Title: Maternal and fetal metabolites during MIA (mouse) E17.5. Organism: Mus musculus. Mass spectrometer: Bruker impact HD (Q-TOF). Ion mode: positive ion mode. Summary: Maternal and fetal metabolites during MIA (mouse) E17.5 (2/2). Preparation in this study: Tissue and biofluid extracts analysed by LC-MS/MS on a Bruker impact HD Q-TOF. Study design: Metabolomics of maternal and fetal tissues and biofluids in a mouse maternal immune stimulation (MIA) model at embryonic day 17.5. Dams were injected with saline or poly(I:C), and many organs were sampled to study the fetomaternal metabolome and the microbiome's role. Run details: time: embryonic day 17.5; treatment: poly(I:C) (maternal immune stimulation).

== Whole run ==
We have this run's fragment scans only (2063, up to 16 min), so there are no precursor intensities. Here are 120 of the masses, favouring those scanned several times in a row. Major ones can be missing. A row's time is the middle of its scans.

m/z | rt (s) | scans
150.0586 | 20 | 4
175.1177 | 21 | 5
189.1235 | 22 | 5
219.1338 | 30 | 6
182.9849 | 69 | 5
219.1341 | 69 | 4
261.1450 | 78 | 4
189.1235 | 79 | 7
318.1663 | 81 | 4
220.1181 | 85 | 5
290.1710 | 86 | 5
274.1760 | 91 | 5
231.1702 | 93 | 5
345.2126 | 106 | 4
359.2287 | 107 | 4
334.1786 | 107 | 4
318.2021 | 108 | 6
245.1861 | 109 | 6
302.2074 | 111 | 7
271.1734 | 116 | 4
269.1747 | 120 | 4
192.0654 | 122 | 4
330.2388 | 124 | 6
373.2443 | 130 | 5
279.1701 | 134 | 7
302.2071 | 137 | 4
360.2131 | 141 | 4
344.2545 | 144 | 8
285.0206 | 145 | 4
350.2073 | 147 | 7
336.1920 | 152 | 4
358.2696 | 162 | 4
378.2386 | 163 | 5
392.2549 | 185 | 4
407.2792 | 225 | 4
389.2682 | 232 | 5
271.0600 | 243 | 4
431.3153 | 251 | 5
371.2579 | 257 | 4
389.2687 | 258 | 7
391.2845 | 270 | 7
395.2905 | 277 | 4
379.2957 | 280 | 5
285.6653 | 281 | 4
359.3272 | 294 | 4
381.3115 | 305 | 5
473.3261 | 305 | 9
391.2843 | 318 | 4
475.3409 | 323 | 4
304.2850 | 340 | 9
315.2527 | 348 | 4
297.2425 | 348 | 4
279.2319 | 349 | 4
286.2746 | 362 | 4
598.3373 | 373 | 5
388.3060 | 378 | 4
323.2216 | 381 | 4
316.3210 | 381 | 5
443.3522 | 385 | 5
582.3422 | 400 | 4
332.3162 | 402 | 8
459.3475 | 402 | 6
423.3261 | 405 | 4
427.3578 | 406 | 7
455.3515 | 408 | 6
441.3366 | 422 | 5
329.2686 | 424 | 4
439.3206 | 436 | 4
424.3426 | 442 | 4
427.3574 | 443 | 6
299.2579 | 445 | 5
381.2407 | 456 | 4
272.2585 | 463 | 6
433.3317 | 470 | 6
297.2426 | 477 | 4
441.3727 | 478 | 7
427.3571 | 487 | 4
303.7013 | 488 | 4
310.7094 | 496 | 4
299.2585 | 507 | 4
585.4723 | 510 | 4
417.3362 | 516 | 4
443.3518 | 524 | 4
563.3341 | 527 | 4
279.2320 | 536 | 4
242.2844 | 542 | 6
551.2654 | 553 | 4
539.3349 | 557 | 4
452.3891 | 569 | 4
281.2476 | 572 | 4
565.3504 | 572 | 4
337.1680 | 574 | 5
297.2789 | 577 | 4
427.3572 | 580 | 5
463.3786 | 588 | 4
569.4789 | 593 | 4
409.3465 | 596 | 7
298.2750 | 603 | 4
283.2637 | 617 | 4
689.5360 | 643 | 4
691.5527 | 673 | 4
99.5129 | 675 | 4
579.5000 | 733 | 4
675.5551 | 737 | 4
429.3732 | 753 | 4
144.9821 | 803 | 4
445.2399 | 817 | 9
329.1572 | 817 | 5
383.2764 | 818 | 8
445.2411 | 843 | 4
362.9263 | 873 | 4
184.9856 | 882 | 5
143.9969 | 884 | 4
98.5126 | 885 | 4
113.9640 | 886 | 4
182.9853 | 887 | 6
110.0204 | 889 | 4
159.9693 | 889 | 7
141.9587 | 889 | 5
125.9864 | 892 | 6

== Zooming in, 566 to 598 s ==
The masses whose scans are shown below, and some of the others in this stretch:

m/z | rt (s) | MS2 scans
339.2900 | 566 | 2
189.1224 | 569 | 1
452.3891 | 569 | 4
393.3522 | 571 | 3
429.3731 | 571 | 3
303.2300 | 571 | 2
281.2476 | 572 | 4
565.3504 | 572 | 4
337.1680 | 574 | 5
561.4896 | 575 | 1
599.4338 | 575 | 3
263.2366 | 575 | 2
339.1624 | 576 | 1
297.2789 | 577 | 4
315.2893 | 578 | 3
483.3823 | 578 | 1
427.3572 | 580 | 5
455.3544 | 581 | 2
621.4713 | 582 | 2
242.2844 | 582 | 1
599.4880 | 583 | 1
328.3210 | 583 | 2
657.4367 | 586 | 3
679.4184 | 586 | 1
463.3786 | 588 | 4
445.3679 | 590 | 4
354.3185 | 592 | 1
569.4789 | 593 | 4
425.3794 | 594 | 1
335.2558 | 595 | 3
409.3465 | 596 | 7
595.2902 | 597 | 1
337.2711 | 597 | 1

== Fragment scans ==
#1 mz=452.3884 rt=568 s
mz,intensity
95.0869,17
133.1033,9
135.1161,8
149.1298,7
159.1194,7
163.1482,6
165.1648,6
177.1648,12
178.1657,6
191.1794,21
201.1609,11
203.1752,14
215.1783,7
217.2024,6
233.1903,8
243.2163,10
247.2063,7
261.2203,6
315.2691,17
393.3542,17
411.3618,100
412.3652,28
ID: Composition C31H50NO+; not identified further. This ion alone may not settle the call. Estimated probability 0.94.
Assigned peaks: 411.3618: C29H47O+ (loss of C2H3N); 393.3542: C29H45+ (loss of C2H5NO); 315.2691: C22H35O+; 261.2203: C18H29O+; 247.2063: C17H27O+; 233.1903: C16H25O+; 215.1783: C16H23+; 191.1794: C14H23+; 177.1648: C13H21+; 165.1648: C12H21+; 163.1482: C12H19+; 135.1161: C10H15+; 95.0869: C7H11+

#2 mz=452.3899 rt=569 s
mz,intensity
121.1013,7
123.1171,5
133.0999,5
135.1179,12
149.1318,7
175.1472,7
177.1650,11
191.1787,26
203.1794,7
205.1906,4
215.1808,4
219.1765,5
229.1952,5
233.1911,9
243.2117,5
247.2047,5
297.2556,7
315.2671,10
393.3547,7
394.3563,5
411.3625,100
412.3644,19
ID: Composition C31H50NO+; not identified further. This ion alone may not settle the call. Estimated probability 0.92.
Assigned peaks: 411.3625: C29H47O+ (loss of C2H3N); 393.3547: C29H45+ (loss of C2H5NO); 315.2671: C22H35O+; 297.2556: C22H33+; 247.2047: C17H27O+; 243.2117: C18H27+; 233.1911: C16H25O+; 229.1952: C17H25+; 215.1808: C16H23+; 203.1794: C15H23+; 191.1787: C14H23+; 177.1650: C13H21+; 175.1472: C13H19+; 149.1318: C11H17+; 135.1179: C10H15+; 123.1171: C9H15+; 121.1013: C9H13+

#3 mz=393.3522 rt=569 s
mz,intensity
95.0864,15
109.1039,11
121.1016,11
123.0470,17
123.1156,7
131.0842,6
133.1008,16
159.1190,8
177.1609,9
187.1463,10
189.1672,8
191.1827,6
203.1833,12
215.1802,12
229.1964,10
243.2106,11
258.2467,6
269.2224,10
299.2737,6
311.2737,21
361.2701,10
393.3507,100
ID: Best ion formula, uncertain: C29H45+. May be an in-source fragment.

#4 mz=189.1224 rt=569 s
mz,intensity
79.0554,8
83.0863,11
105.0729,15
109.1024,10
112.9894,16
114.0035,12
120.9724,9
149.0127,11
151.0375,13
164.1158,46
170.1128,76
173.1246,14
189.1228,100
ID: Small ions: 83.0863 C6H11+. No confident formula. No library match.

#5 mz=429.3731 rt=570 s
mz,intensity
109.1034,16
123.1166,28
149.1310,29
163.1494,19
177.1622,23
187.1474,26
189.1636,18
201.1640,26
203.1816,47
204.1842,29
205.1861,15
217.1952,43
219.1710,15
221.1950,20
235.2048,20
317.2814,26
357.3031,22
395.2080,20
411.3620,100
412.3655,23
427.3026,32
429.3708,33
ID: Composition C29H49O2+; not identified further. A better scan would help confirm this.

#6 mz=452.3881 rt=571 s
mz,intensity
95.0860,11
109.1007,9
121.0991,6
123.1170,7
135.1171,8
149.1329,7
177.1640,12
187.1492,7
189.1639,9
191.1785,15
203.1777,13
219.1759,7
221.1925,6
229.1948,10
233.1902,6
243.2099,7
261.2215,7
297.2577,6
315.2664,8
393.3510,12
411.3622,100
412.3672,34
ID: Composition C31H50NO+; not identified further. This ion alone may not settle the call. Estimated probability 0.92.
Assigned peaks: 411.3622: C29H47O+ (loss of C2H3N); 393.3510: C29H45+ (loss of C2H5NO); 315.2664: C22H35O+; 297.2577: C22H33+; 261.2215: C18H29O+; 243.2099: C18H27+; 233.1902: C16H25O+; 229.1948: C17H25+; 219.1759: C15H23O+; 191.1785: C14H23+; 189.1639: C14H21+; 187.1492: C14H19+; 177.1640: C13H21+; 149.1329: C11H17+; 135.1171: C10H15+; 123.1170: C9H15+; 109.1007: C8H13+; 95.0860: C7H11+

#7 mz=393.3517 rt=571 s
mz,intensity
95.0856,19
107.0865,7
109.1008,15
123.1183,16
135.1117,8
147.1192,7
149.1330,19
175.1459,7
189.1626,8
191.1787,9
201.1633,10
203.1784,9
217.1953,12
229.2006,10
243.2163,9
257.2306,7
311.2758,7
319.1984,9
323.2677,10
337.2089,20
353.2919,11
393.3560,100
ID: Small ions: 149.1330 C11H17+, 135.1117 C5H15N2O2+, 123.1183 C9H15+, 107.0865 C8H11+, 95.0856 C7H11+. No confident formula. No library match.

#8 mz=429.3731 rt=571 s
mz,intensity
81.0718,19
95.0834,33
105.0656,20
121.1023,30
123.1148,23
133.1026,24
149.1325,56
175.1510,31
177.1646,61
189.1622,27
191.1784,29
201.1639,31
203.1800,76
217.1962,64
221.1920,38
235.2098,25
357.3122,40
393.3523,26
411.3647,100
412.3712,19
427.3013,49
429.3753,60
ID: Composition C29H49O2+; not identified further. Estimated probability 0.99.
Assigned peaks: 429.3753: precursor; 411.3647: C29H47O+ (loss of H2O); 393.3523: C29H45+ (loss of 2 H2O); 221.1920: C15H25O+; 217.1962: C16H25+; 203.1800: C15H23+; 201.1639: C15H21+; 191.1784: C14H23+; 177.1646: C13H21+; 149.1325: C11H17+; 133.1026: C10H13+; 121.1023: C9H13+

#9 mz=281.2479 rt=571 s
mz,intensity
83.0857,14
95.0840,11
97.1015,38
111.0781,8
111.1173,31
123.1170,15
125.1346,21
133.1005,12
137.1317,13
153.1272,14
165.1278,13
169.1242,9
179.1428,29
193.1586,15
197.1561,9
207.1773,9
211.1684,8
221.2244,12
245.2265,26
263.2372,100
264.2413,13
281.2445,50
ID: Composition C18H33O2+; not identified further. Estimated probability 1.00. Class: Fatty Acyls.
Assigned peaks: 281.2445: precursor; 263.2372: C18H31O+ (loss of H2O); 245.2265: C18H29+ (loss of 2 H2O); 211.1684: C13H23O2+ (loss of C5H10); 193.1586: C13H21O+ (loss of C5H12O); 179.1428: C12H19O+; 165.1278: C11H17O+; 153.1272: C10H17O+; 137.1317: C10H17+; 133.1005: C10H13+; 123.1170: C9H15+; 111.1173: C8H15+; 97.1015: C7H13+; 83.0857: C6H11+

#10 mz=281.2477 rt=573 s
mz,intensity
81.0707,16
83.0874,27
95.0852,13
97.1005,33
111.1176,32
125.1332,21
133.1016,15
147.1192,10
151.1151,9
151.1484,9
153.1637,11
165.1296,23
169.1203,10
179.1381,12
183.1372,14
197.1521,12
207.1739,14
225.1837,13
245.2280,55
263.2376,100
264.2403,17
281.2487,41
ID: Composition C18H33O2+; not identified further. Estimated probability 1.00. Class: Fatty Acyls.
Assigned peaks: 281.2487: precursor; 263.2376: C18H31O+ (loss of H2O); 245.2280: C18H29+ (loss of 2 H2O); 225.1837: C14H25O2+ (loss of C4H8); 207.1739: C14H23O+ (loss of C4H10O); 183.1372: C11H19O2+ (loss of C7H14); 153.1637: C11H21+; 151.1484: C11H19+; 133.1016: C10H13+; 125.1332: C9H17+; 111.1176: C8H15+; 97.1005: C7H13+; 95.0852: C7H11+; 81.0707: C6H9+

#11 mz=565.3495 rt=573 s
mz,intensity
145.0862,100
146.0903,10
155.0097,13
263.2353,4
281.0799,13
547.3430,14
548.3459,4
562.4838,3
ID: C28H54O9P+; most likely C28H53O9P as [M+H]+. No structure assigned. Estimated probability 0.96. Class: Glycerophospholipids.
Assigned peaks: 547.3430: C28H52O8P+ (loss of H2O); 263.2353: C18H31O+; 155.0097: C3H8O5P+; 145.0862: C7H13O3+

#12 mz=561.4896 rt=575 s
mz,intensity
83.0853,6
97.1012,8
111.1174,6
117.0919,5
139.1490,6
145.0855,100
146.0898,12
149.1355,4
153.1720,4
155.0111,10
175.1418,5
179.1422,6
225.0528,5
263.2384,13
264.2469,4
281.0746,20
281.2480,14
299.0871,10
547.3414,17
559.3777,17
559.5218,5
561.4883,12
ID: Best ion formula, uncertain: C36H65O4+. Estimated probability 0.58.
Assigned peaks: 561.4883: precursor; 281.2480: C18H33O2+; 263.2384: C18H31O+; 179.1422: C12H19O+; 145.0855: C7H13O3+; 139.1490: C10H19+; 117.0919: C6H13O2+; 111.1174: C8H15+; 97.1012: C7H13+; 83.0853: C6H11+

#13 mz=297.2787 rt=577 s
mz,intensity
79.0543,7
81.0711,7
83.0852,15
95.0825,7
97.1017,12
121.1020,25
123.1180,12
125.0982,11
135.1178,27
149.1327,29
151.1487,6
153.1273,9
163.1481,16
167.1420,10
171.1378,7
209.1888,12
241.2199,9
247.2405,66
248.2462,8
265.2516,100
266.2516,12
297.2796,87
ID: Composition C19H37O2+; not identified further. Estimated probability 1.00. Class: Fatty Acyls.
Assigned peaks: 297.2796: precursor; 265.2516: C18H33O+ (loss of CH4O); 247.2405: C18H31+; 209.1888: C14H25O+ (loss of C5H12O); 171.1378: C10H19O2+; 167.1420: C11H19O+; 163.1481: C12H19+; 153.1273: C10H17O+; 151.1487: C11H19+; 149.1327: C11H17+; 135.1178: C10H15+; 123.1180: C9H15+; 121.1020: C9H13+; 97.1017: C7H13+; 83.0852: C6H11+; 81.0711: C6H9+; 79.0543: C6H7+

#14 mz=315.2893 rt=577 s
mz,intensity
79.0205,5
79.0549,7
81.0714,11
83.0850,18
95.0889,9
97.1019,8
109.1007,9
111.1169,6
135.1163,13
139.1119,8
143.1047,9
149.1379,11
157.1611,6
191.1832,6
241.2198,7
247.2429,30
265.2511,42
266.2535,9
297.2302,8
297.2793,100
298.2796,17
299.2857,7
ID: C19H39O3+; most likely C19H38O3 as [M+H]+. No structure assigned. Estimated probability 0.95. Class: Fatty Acyls.
Assigned peaks: 297.2793: C19H37O2+ (loss of H2O); 265.2511: C18H33O+; 247.2429: C18H31+; 139.1119: C9H15O+; 135.1163: C10H15+; 111.1169: C8H15+; 109.1007: C8H13+; 97.1019: C7H13+; 83.0850: C6H11+; 79.0549: C6H7+

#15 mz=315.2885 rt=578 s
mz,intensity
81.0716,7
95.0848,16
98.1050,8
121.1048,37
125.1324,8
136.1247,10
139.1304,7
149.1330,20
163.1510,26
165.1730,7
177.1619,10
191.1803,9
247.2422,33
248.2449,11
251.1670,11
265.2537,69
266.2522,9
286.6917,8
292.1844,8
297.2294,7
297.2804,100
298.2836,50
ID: Best ion formula, uncertain: C19H39O3+. A better scan would help confirm this. Estimated probability 0.79.
Assigned peaks: 297.2804: C19H37O2+ (loss of H2O); 265.2537: C18H33O+; 247.2422: C18H31+; 149.1330: C11H17+; 125.1324: C9H17+; 95.0848: C7H11+

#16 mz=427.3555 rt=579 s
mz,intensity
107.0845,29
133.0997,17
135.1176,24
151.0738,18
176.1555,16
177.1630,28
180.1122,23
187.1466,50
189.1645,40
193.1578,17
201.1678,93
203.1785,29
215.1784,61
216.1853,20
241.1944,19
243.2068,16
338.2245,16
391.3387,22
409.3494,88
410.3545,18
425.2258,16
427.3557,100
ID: Best ion formula, uncertain: C29H47O2+.

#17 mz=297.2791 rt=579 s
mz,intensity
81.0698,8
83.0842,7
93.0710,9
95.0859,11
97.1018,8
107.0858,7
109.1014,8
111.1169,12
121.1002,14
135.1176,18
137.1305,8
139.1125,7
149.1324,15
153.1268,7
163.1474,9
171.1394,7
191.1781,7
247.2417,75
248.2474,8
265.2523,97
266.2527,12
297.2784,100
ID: Comes out with scan 14, and the two masses fit one molecule, C19H38O3, as [M+H]+ there and [M+H-H2O]+ here. That would make the ion C19H37O2+.
Assigned peaks: 297.2784: precursor; 265.2523: C18H33O+ (loss of CH4O); 247.2417: C18H31+; 171.1394: C10H19O2+; 163.1474: C12H19+; 153.1268: C10H17O+; 149.1324: C11H17+; 139.1125: C9H15O+; 135.1176: C10H15+; 121.1002: C9H13+; 111.1169: C8H15+; 109.1014: C8H13+; 107.0858: C8H11+; 97.1018: C7H13+; 95.0859: C7H11+; 93.0710: C7H9+; 81.0698: C6H9+

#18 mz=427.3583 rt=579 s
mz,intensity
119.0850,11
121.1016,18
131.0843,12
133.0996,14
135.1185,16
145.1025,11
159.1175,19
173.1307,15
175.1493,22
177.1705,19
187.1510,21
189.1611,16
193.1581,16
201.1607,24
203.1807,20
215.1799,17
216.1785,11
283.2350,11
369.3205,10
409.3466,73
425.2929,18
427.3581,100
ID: Composition C29H47O2+; not identified further. Estimated probability 0.94.
Assigned peaks: 427.3581: precursor; 409.3466: C29H45O+ (loss of H2O); 215.1799: C16H23+; 203.1807: C15H23+; 193.1581: C13H21O+; 175.1493: C13H19+; 159.1175: C12H15+; 145.1025: C11H13+; 131.0843: C10H11+; 121.1016: C9H13+; 119.0850: C9H11+

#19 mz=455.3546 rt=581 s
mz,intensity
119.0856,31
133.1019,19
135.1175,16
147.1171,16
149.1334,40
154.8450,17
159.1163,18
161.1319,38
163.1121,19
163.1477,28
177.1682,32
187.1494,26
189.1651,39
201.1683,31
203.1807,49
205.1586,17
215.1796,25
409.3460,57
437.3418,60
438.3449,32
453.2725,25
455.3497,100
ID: Composition C30H47O3+; not identified further. Estimated probability 1.00.
Assigned peaks: 455.3497: precursor; 437.3418: C30H45O2+ (loss of H2O); 409.3460: C29H45O+ (loss of CH2O2); 215.1796: C16H23+; 205.1586: C14H21O+; 203.1807: C15H23+; 189.1651: C14H21+; 187.1494: C14H19+; 163.1477: C12H19+; 163.1121: C11H15O+; 161.1319: C12H17+; 159.1163: C12H15+; 149.1334: C11H17+; 147.1171: C11H15+; 135.1175: C10H15+; 133.1019: C10H13+; 119.0856: C9H11+

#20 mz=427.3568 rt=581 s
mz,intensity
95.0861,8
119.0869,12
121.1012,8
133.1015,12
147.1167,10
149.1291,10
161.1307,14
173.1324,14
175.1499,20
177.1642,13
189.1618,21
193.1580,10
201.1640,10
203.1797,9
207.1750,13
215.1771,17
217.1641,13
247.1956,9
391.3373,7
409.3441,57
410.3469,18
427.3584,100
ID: Composition C29H47O2+; not identified further. Estimated probability 0.93.
Assigned peaks: 427.3584: precursor; 409.3441: C29H45O+ (loss of H2O); 391.3373: C29H43+ (loss of 2 H2O); 207.1750: C14H23O+; 203.1797: C15H23+; 201.1640: C15H21+; 193.1580: C13H21O+; 177.1642: C13H21+; 173.1324: C13H17+; 147.1167: C11H15+; 133.1015: C10H13+; 121.1012: C9H13+; 119.0869: C9H11+; 95.0861: C7H11+

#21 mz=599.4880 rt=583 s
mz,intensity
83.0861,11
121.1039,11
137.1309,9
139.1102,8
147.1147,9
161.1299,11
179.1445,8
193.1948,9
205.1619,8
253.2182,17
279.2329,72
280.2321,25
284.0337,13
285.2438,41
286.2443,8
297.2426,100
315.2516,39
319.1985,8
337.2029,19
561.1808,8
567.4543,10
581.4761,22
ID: Best ion formula, uncertain: C35H67O7+.
Assigned peaks: 581.4761: C35H65O6+ (loss of H2O); 315.2516: C18H35O4+; 297.2426: C18H33O3+; 285.2438: C17H33O3+; 279.2329: C18H31O2+; 253.2182: C16H29O2+; 193.1948: C14H25+; 179.1445: C12H19O+; 83.0861: C6H11+

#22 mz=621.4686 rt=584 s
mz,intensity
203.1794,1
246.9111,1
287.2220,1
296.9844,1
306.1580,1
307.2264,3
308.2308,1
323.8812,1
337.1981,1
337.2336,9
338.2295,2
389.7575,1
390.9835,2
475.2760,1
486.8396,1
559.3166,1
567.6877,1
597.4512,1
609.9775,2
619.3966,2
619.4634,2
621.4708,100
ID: Composition C35H66NaO7+; not identified further. This ion alone may not settle the call.

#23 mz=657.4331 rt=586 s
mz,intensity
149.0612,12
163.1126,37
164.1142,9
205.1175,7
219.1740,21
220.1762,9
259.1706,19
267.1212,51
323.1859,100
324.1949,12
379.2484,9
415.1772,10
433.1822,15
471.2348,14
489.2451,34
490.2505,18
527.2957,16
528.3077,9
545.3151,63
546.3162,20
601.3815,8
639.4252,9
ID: [M+H]+ of C39H60O8; a weak lead is CC(C)(C)c1cc(CCC(=O)OCC(CO)(CO)COC(=O)CCc2cc(C(C)(C)C)c(O)c(C(C)(C)C)c2)cc(C(C)(C)C)c1O or something close to it. Estimated probability 0.52. Class: Benzene and substituted derivatives.
Assigned peaks: 639.4252: C39H59O7+ (loss of H2O); 545.3151: C31H45O8+; 489.2451: C27H37O8+; 471.2348: C27H35O7+; 415.1772: C23H27O7+; 379.2484: C22H35O5+; 323.1859: C18H27O5+; 267.1212: C14H19O5+; 259.1706: C17H23O2+; 219.1740: C15H23O+; 163.1126: C11H15O+; 149.0612: C9H9O2+
Candidates for C39H60O8 [M+H]+, with the chance of each: CC(C)(C)c1cc(CCC(=O)OCC(CO)(CO)COC(=O)CCc2cc(C(C)(C)C)c(O)c(C(C)(C)C)c2)cc(C(C)(C)C)c1O: 0.35; CC(C)(C)c1cc(CCC(=O)OCC(C)(COC(=O)CCc2cc(C(C)(C)C)c(O)c(C(C)(C)C)c2)C(O)O)cc(C(C)(C)C)c1O: 0.04; not listed: 0.61

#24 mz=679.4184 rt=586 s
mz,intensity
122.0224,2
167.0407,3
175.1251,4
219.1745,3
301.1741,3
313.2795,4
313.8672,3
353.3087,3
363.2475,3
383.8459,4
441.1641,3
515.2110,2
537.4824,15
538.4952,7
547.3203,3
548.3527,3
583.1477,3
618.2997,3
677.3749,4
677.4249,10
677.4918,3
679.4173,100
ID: Appears at about the same time as scan 23, and together they fit one molecule, C39H60O8, as [M+H]+ there and [M+Na]+ here. That would make the ion C39H60NaO8+.

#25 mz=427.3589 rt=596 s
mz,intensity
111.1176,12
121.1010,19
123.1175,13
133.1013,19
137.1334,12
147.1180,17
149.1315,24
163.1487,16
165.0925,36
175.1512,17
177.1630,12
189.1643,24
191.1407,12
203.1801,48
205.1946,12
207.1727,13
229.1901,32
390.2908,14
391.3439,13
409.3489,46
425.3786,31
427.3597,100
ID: Composition C29H47O2+; not identified further. Estimated probability 0.91.
Assigned peaks: 427.3597: precursor; 409.3489: C29H45O+ (loss of H2O); 205.1946: C15H25+; 203.1801: C15H23+; 189.1643: C14H21+; 177.1630: C13H21+; 165.0925: C10H13O2+; 163.1487: C12H19+; 149.1315: C11H17+; 147.1180: C11H15+; 137.1334: C10H17+; 133.1013: C10H13+; 123.1175: C9H15+; 121.1010: C9H13+; 111.1176: C8H15+

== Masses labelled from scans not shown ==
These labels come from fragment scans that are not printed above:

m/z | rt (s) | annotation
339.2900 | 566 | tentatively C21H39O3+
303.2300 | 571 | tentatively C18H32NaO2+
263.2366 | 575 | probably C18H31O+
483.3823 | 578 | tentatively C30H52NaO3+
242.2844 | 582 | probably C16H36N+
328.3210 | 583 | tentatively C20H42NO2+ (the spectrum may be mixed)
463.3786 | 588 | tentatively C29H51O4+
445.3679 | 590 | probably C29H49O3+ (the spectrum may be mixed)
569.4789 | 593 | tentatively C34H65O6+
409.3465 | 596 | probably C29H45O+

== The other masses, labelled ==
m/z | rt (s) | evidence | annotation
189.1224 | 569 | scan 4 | unassigned
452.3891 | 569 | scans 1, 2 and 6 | probably C31H50NO+
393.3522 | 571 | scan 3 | tentatively C29H45+
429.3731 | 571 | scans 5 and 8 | probably C29H49O2+
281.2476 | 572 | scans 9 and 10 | C18H33O2+
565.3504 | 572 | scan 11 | probably C28H53O9P [M+H]+
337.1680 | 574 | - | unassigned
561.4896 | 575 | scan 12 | tentatively C36H65O4+
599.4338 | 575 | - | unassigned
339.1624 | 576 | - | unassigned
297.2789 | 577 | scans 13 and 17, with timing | probably [M+H-H2O]+ of the molecule that gives 315.2893 (C19H38O3)
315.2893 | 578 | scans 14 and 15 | probably C19H38O3 [M+H]+
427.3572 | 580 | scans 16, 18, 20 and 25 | tentatively C29H47O2+
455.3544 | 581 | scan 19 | C30H47O3+
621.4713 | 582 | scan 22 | probably C35H66NaO7+
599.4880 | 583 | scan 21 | tentatively C35H67O7+
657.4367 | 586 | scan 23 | tentatively CC(C)(C)c1cc(CCC(=O)OCC(CO)(CO)COC(=O)CCc2cc(C(C)(C)C)c(O)c(C(C)(C)C)c2)cc(C(C)(C)C)c1O or an isomer, C39H60O8 [M+H]+, usually a lab contaminant
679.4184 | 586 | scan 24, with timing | probably [M+Na]+ of the molecule that gives 657.4367 (C39H60O8), usually a lab contaminant
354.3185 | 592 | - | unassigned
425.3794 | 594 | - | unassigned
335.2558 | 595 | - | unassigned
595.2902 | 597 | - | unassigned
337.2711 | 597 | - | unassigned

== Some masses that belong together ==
- At 578 s, 2 masses probably come from one molecule, C19H38O3: 315.2893 [M+H]+ and 297.2789 [M+H-H2O]+.
- At 586 s, 2 masses probably come from one molecule, tentatively CC(C)(C)c1cc(CCC(=O)OCC(CO)(CO)COC(=O)CCc2cc(C(C)(C)C)c(O)c(C(C)(C)C)c2)cc(C(C)(C)C)c1O or an isomer (C39H60O8), usually a lab contaminant: 657.4367 [M+H]+ and 679.4184 [M+Na]+.